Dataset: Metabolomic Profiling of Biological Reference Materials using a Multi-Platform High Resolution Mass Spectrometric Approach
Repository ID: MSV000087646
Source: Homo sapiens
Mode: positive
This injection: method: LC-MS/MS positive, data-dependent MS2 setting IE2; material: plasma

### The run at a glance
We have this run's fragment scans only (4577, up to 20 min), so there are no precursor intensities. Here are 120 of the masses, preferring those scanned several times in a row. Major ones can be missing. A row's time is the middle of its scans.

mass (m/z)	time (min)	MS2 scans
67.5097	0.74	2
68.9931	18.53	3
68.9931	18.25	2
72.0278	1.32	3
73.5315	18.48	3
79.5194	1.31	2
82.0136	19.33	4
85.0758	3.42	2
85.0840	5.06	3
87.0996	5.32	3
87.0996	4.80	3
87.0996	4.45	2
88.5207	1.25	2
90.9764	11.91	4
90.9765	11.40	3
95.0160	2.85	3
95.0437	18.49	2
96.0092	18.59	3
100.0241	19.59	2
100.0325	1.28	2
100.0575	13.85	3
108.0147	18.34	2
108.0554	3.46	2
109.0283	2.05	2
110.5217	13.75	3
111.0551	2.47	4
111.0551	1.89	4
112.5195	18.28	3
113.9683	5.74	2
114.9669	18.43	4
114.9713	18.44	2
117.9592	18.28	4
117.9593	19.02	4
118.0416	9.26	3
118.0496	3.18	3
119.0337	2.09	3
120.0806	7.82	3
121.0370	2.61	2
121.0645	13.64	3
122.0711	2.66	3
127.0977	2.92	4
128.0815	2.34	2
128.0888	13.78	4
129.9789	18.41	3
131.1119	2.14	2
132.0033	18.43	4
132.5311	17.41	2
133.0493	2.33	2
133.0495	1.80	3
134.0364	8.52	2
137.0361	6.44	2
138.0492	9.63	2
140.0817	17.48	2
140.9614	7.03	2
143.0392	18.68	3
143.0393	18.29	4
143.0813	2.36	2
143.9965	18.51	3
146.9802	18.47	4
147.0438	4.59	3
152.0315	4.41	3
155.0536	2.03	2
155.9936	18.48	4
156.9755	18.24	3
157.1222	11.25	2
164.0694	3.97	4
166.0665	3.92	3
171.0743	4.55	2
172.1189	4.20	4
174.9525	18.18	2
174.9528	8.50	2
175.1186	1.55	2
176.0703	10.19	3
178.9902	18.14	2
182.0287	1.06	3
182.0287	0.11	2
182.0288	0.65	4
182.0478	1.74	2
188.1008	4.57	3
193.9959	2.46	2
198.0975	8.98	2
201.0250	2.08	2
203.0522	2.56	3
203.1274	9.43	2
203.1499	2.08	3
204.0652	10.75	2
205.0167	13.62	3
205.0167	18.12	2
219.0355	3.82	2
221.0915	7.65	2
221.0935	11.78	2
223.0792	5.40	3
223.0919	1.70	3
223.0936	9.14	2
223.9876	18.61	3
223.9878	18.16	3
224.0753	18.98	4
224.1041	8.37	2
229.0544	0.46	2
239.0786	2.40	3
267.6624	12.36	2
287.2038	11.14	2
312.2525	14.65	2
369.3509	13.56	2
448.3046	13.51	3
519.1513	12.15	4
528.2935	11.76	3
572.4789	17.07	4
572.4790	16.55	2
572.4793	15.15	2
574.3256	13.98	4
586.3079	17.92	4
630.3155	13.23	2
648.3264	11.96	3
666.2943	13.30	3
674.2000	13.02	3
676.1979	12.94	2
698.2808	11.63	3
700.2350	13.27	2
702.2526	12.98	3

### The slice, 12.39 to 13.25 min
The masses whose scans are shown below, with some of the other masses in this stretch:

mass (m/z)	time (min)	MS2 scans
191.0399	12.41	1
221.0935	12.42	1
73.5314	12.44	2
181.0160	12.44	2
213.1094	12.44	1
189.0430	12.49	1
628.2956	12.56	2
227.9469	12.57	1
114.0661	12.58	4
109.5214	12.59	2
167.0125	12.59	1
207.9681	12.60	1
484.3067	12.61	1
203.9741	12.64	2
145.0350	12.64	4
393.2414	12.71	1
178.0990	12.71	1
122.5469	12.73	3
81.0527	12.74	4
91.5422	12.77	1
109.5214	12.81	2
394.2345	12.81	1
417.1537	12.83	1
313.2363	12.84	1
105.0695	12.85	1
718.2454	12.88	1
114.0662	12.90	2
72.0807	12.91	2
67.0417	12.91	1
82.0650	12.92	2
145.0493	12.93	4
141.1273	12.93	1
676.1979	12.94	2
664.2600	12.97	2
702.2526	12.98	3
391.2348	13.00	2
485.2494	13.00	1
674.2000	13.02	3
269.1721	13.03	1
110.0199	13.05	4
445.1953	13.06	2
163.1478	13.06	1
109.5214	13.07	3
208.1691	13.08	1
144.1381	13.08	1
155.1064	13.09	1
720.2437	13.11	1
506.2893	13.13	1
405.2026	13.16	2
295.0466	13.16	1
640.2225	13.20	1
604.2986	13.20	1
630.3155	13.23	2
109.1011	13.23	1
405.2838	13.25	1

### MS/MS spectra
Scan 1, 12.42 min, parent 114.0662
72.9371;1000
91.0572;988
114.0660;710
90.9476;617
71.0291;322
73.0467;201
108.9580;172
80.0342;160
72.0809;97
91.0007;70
Ion formula probably C4H8N3O+. This spectrum alone may not be enough to confirm it. Much of the strong signal is not assigned to this ion.

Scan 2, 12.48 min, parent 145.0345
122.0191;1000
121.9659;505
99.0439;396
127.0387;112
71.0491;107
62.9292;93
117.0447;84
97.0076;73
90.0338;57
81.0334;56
Unknown.

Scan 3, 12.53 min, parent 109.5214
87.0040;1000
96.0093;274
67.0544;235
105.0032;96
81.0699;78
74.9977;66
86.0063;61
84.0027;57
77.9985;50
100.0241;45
Not annotated.

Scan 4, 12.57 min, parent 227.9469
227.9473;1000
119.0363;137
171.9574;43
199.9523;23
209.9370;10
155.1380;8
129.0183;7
Losses from the precursor: CO to 199.9523.

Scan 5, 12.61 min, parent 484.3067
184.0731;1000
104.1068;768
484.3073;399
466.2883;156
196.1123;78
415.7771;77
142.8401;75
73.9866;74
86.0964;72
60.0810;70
Low-mass fragments fit 104.1068 C5H14NO+, 86.0964 C5H12N+, 60.0810 C3H10N+. Often a marker: 104.1068 (choline); isomers are possible. Tentative formulas, best first: C26H46NO5S+, score 0.27.

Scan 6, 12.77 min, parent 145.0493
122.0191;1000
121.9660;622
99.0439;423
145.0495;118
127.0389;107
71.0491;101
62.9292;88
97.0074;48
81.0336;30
Ion formula C6H9O4+; adduct and structure open. Much of the strong signal is not assigned to this ion.

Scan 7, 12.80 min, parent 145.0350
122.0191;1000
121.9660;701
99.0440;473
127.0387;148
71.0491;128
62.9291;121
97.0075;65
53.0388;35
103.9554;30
Low-mass fragments fit 99.0440 C5H7O2+, 71.0491 C4H7O+.

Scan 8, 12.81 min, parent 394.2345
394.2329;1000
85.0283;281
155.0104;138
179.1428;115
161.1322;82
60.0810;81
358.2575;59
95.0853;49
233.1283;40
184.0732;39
Ion formula probably C18H37NO6P+. This ion alone may not settle the call.
Peak formulas, by exact mass:
  394.2329 C18H37NO6P+ precursor
  184.0732 C5H15NO4P+
  179.1428 C12H19O+
  161.1322 C12H17+
  155.0104 C3H8O5P+
  95.0853 C7H11+
  85.0283 C4H5O2+
  60.0810 C3H10N+

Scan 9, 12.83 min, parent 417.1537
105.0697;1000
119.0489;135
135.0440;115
Ion C22H25O8+, likely [M+H]+ of C22H24O8; structure open.
Peak formulas, by exact mass:
  135.0440 C8H7O2+
  119.0489 C8H7O+
  105.0697 C8H9+

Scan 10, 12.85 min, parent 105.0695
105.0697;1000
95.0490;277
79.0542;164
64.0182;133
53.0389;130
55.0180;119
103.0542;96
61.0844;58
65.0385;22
Ion formula C8H9+; adduct and structure open.

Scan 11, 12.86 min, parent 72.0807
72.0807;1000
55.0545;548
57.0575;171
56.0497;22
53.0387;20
Ion formula C4H10N+; adduct and structure open.
Peak formulas, by exact mass:
  72.0807 C4H10N+ precursor
  56.0497 C3H6N+
  55.0545 C4H7+

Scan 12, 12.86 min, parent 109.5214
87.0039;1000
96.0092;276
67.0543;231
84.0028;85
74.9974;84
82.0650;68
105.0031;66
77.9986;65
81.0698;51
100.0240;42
No confident match or formula.

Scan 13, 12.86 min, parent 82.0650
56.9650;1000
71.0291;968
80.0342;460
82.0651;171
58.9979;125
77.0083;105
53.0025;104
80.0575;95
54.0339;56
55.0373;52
Ion formula C5H8N+; adduct and structure open. May be an in-source fragment. Much of the strong signal is not assigned to this ion.

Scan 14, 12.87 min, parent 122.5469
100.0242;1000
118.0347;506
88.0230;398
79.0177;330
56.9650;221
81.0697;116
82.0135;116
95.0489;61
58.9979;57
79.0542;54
Not annotated.

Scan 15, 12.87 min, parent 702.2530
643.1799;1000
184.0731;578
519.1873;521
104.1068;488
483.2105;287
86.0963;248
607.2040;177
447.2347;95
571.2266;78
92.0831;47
Losses from the precursor: C3H9N to 643.1799. Low-mass fragments fit 104.1068 C5H14NO+, 86.0963 C5H12N+. Often a marker: 104.1068 (choline); isomers are possible.

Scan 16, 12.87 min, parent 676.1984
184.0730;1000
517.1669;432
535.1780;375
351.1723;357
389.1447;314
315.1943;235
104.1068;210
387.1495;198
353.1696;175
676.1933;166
Low-mass fragments fit 104.1068 C5H14NO+. Often a marker: 104.1068 (choline); isomers are possible.

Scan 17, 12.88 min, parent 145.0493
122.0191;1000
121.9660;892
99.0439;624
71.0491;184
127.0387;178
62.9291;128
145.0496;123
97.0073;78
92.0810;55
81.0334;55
Ion formula C6H9O4+; adduct and structure open. Much of the strong signal is not assigned to this ion.

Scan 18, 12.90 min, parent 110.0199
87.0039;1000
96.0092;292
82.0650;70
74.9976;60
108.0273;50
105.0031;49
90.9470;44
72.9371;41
Likely inorganic or metal-containing ion.

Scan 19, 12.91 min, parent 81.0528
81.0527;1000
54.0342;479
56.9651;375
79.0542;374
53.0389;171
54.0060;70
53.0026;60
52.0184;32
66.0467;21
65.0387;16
No annotation.

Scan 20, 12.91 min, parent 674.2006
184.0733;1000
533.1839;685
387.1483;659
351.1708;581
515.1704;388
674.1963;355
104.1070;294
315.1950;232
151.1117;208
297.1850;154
Losses from the precursor: C2H8NO4P to 533.1839. Low-mass fragments fit 151.1117 C10H15O+, 104.1070 C5H14NO+. Often a marker: 104.1070 (choline); isomers are possible.

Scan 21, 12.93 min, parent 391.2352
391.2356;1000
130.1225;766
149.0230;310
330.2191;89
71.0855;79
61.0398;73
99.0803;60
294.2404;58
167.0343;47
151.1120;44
Low-mass fragments fit 151.1120 C10H15O+, 130.1225 C7H16NO+, 99.0803 C6H11O+, 71.0855 C5H11+.

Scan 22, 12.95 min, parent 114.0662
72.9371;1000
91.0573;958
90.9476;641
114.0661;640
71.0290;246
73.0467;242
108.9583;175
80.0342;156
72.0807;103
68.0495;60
Ion formula probably C4H8N3O+. This spectrum alone may not be enough to confirm it. Much of the strong signal is not assigned to this ion.

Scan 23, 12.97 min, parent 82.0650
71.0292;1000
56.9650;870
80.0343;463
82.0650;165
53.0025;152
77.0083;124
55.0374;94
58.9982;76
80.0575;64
Ion formula probably C5H8N+. May be an in-source fragment. Much of the strong signal is not assigned to this ion.

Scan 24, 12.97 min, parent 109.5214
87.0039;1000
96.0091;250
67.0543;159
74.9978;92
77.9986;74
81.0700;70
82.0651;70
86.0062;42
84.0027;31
Not annotated.

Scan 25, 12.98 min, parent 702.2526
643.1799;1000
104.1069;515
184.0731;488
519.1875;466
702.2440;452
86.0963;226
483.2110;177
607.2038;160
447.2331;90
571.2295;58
Losses from the precursor: C3H9N to 643.1799. Low-mass fragments fit 104.1069 C5H14NO+, 86.0963 C5H12N+. Often a marker: 104.1069 (choline); isomers are possible.

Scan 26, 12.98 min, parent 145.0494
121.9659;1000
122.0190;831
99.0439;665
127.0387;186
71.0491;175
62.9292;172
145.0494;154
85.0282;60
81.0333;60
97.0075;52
Ion formula C6H9O4+; adduct and structure open. Much of the strong signal is not assigned to this ion.

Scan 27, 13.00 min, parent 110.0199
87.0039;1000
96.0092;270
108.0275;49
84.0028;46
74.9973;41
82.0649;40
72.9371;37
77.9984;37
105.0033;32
Likely inorganic or metal-containing ion.

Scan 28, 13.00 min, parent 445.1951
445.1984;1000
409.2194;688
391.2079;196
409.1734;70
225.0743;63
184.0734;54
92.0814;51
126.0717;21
Ion formula probably C20H35ClNaO7+.
Peak formulas, by exact mass:
  445.1984 C20H35ClNaO7+ precursor
  409.2194 C20H34NaO7+

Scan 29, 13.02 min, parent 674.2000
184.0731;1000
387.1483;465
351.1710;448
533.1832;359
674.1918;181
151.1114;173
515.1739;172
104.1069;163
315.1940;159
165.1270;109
Losses from the precursor: C2H8NO4P to 533.1832. Low-mass fragments fit 165.1270 C11H17O+, 151.1114 C10H15O+, 104.1069 C5H14NO+. Often a marker: 104.1069 (choline); isomers are possible.

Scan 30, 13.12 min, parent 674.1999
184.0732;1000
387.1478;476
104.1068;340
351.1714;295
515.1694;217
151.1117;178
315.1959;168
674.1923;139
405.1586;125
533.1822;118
Losses from the precursor: C2H8NO4P to 533.1822. Low-mass fragments fit 151.1117 C10H15O+, 104.1068 C5H14NO+. Often a marker: 104.1068 (choline); isomers are possible.

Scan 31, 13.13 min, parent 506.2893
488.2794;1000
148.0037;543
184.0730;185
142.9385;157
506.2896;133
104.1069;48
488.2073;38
Tentatively Taurolithocholic acid, CC(CCC(=O)NCCS(=O)(=O)O)C1CCC2C3CCC4CC(O)CCC4(C)C3CCC12C or a related isomer (C26H45NO5S, [M+Na]+). Likely class: Steroids and steroid derivatives.
Peak formulas, by exact mass:
  506.2896 C26H45NNaO5S+ precursor
  488.2794 C26H43NNaO4S+
  104.1069 C5H14NO+
Ranked candidates for C26H45NO5S [M+Na]+:
  Taurolithocholic acid, CC(CCC(=O)NCCS(=O)(=O)O)C1CCC2C3CCC4CC(O)CCC4(C)C3CCC12C, p=0.39
  CC(CCC(=O)NCCS(=O)(=O)O)C1CCC2C3C(O)CC4CCCCC4(C)C3CCC12C, p=0.14
  CC(CCC(=O)NCCS(=O)(=O)O)C1CCC2C3CCC4CC(O)CCC4(C)C3CC(C)C12, p=0.04
  CC(CCC(=O)NCCS(=O)(=O)O)C1CCC2C3CCC4CCCCC4(C)C3CC(O)C12C (in silico), p=0.03
  other, p=0.40

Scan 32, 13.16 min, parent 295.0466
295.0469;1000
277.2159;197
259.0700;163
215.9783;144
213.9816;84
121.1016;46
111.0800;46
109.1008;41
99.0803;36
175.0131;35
Losses from the precursor: HCl to 259.0700. Low-mass fragments fit 111.0800 C7H11O+, 109.1008 C8H13+, 99.0803 C6H11O+.

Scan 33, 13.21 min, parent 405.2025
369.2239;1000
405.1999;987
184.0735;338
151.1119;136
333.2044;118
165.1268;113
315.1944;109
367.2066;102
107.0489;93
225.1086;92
Low-mass fragments fit 165.1268 C11H17O+, 151.1119 C10H15O+, 107.0489 C7H7O+.

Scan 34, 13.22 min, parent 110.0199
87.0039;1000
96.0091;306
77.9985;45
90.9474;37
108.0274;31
Likely inorganic or metal-containing ion.

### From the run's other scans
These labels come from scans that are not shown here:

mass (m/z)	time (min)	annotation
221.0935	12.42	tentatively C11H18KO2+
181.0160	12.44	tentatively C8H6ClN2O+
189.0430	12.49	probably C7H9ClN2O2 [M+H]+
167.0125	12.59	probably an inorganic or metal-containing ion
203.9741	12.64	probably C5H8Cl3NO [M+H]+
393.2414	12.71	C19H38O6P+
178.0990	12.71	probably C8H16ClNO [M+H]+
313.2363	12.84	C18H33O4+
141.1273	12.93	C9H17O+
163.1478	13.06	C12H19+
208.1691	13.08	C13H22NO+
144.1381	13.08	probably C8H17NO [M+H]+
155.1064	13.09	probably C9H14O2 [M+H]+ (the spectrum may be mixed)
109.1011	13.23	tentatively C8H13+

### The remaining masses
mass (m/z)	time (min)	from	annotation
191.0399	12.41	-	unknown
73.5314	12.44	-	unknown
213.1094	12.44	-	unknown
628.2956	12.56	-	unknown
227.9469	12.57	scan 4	unknown
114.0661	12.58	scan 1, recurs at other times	tentatively C4H8N3O+ (the spectrum may be mixed) (perhaps background, or a peak's tail)
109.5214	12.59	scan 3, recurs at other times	unknown (perhaps background, or a peak's tail)
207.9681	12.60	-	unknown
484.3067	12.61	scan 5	unknown
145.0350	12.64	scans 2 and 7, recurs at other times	unknown (perhaps background, or a peak's tail)
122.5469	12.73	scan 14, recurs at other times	unknown (perhaps background, or a peak's tail)
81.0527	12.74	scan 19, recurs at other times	unknown (perhaps background, or a peak's tail)
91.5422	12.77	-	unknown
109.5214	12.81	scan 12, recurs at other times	unknown (perhaps background, or a peak's tail)
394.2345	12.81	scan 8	tentatively C18H37NO6P+
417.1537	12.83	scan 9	probably C22H24O8 [M+H]+
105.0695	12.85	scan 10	probably C8H9+
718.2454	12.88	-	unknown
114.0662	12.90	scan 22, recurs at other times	tentatively C4H8N3O+ (the spectrum may be mixed) (perhaps background, or a peak's tail)
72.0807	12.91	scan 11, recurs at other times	C4H10N+ (perhaps background, or a peak's tail)
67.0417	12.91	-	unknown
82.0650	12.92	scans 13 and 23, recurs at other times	probably C5H8N+ (the spectrum may be mixed) (perhaps background, or a peak's tail)
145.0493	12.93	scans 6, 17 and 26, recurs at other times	probably C6H9O4+ (the spectrum may be mixed) (perhaps background, or a peak's tail)
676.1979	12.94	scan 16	unknown
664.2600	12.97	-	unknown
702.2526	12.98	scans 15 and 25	unknown
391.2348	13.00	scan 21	unknown
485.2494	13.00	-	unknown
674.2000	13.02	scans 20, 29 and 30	unknown
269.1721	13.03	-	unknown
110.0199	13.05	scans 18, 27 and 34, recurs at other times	probably an inorganic or metal-containing ion (perhaps background, or a peak's tail)
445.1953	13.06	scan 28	tentatively C20H35ClNaO7+
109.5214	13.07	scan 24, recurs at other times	unknown (perhaps background, or a peak's tail)
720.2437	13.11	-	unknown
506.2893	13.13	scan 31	tentatively Taurolithocholic acid or an isomer, C26H45NO5S [M+Na]+
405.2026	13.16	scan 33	unknown
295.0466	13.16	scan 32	unknown
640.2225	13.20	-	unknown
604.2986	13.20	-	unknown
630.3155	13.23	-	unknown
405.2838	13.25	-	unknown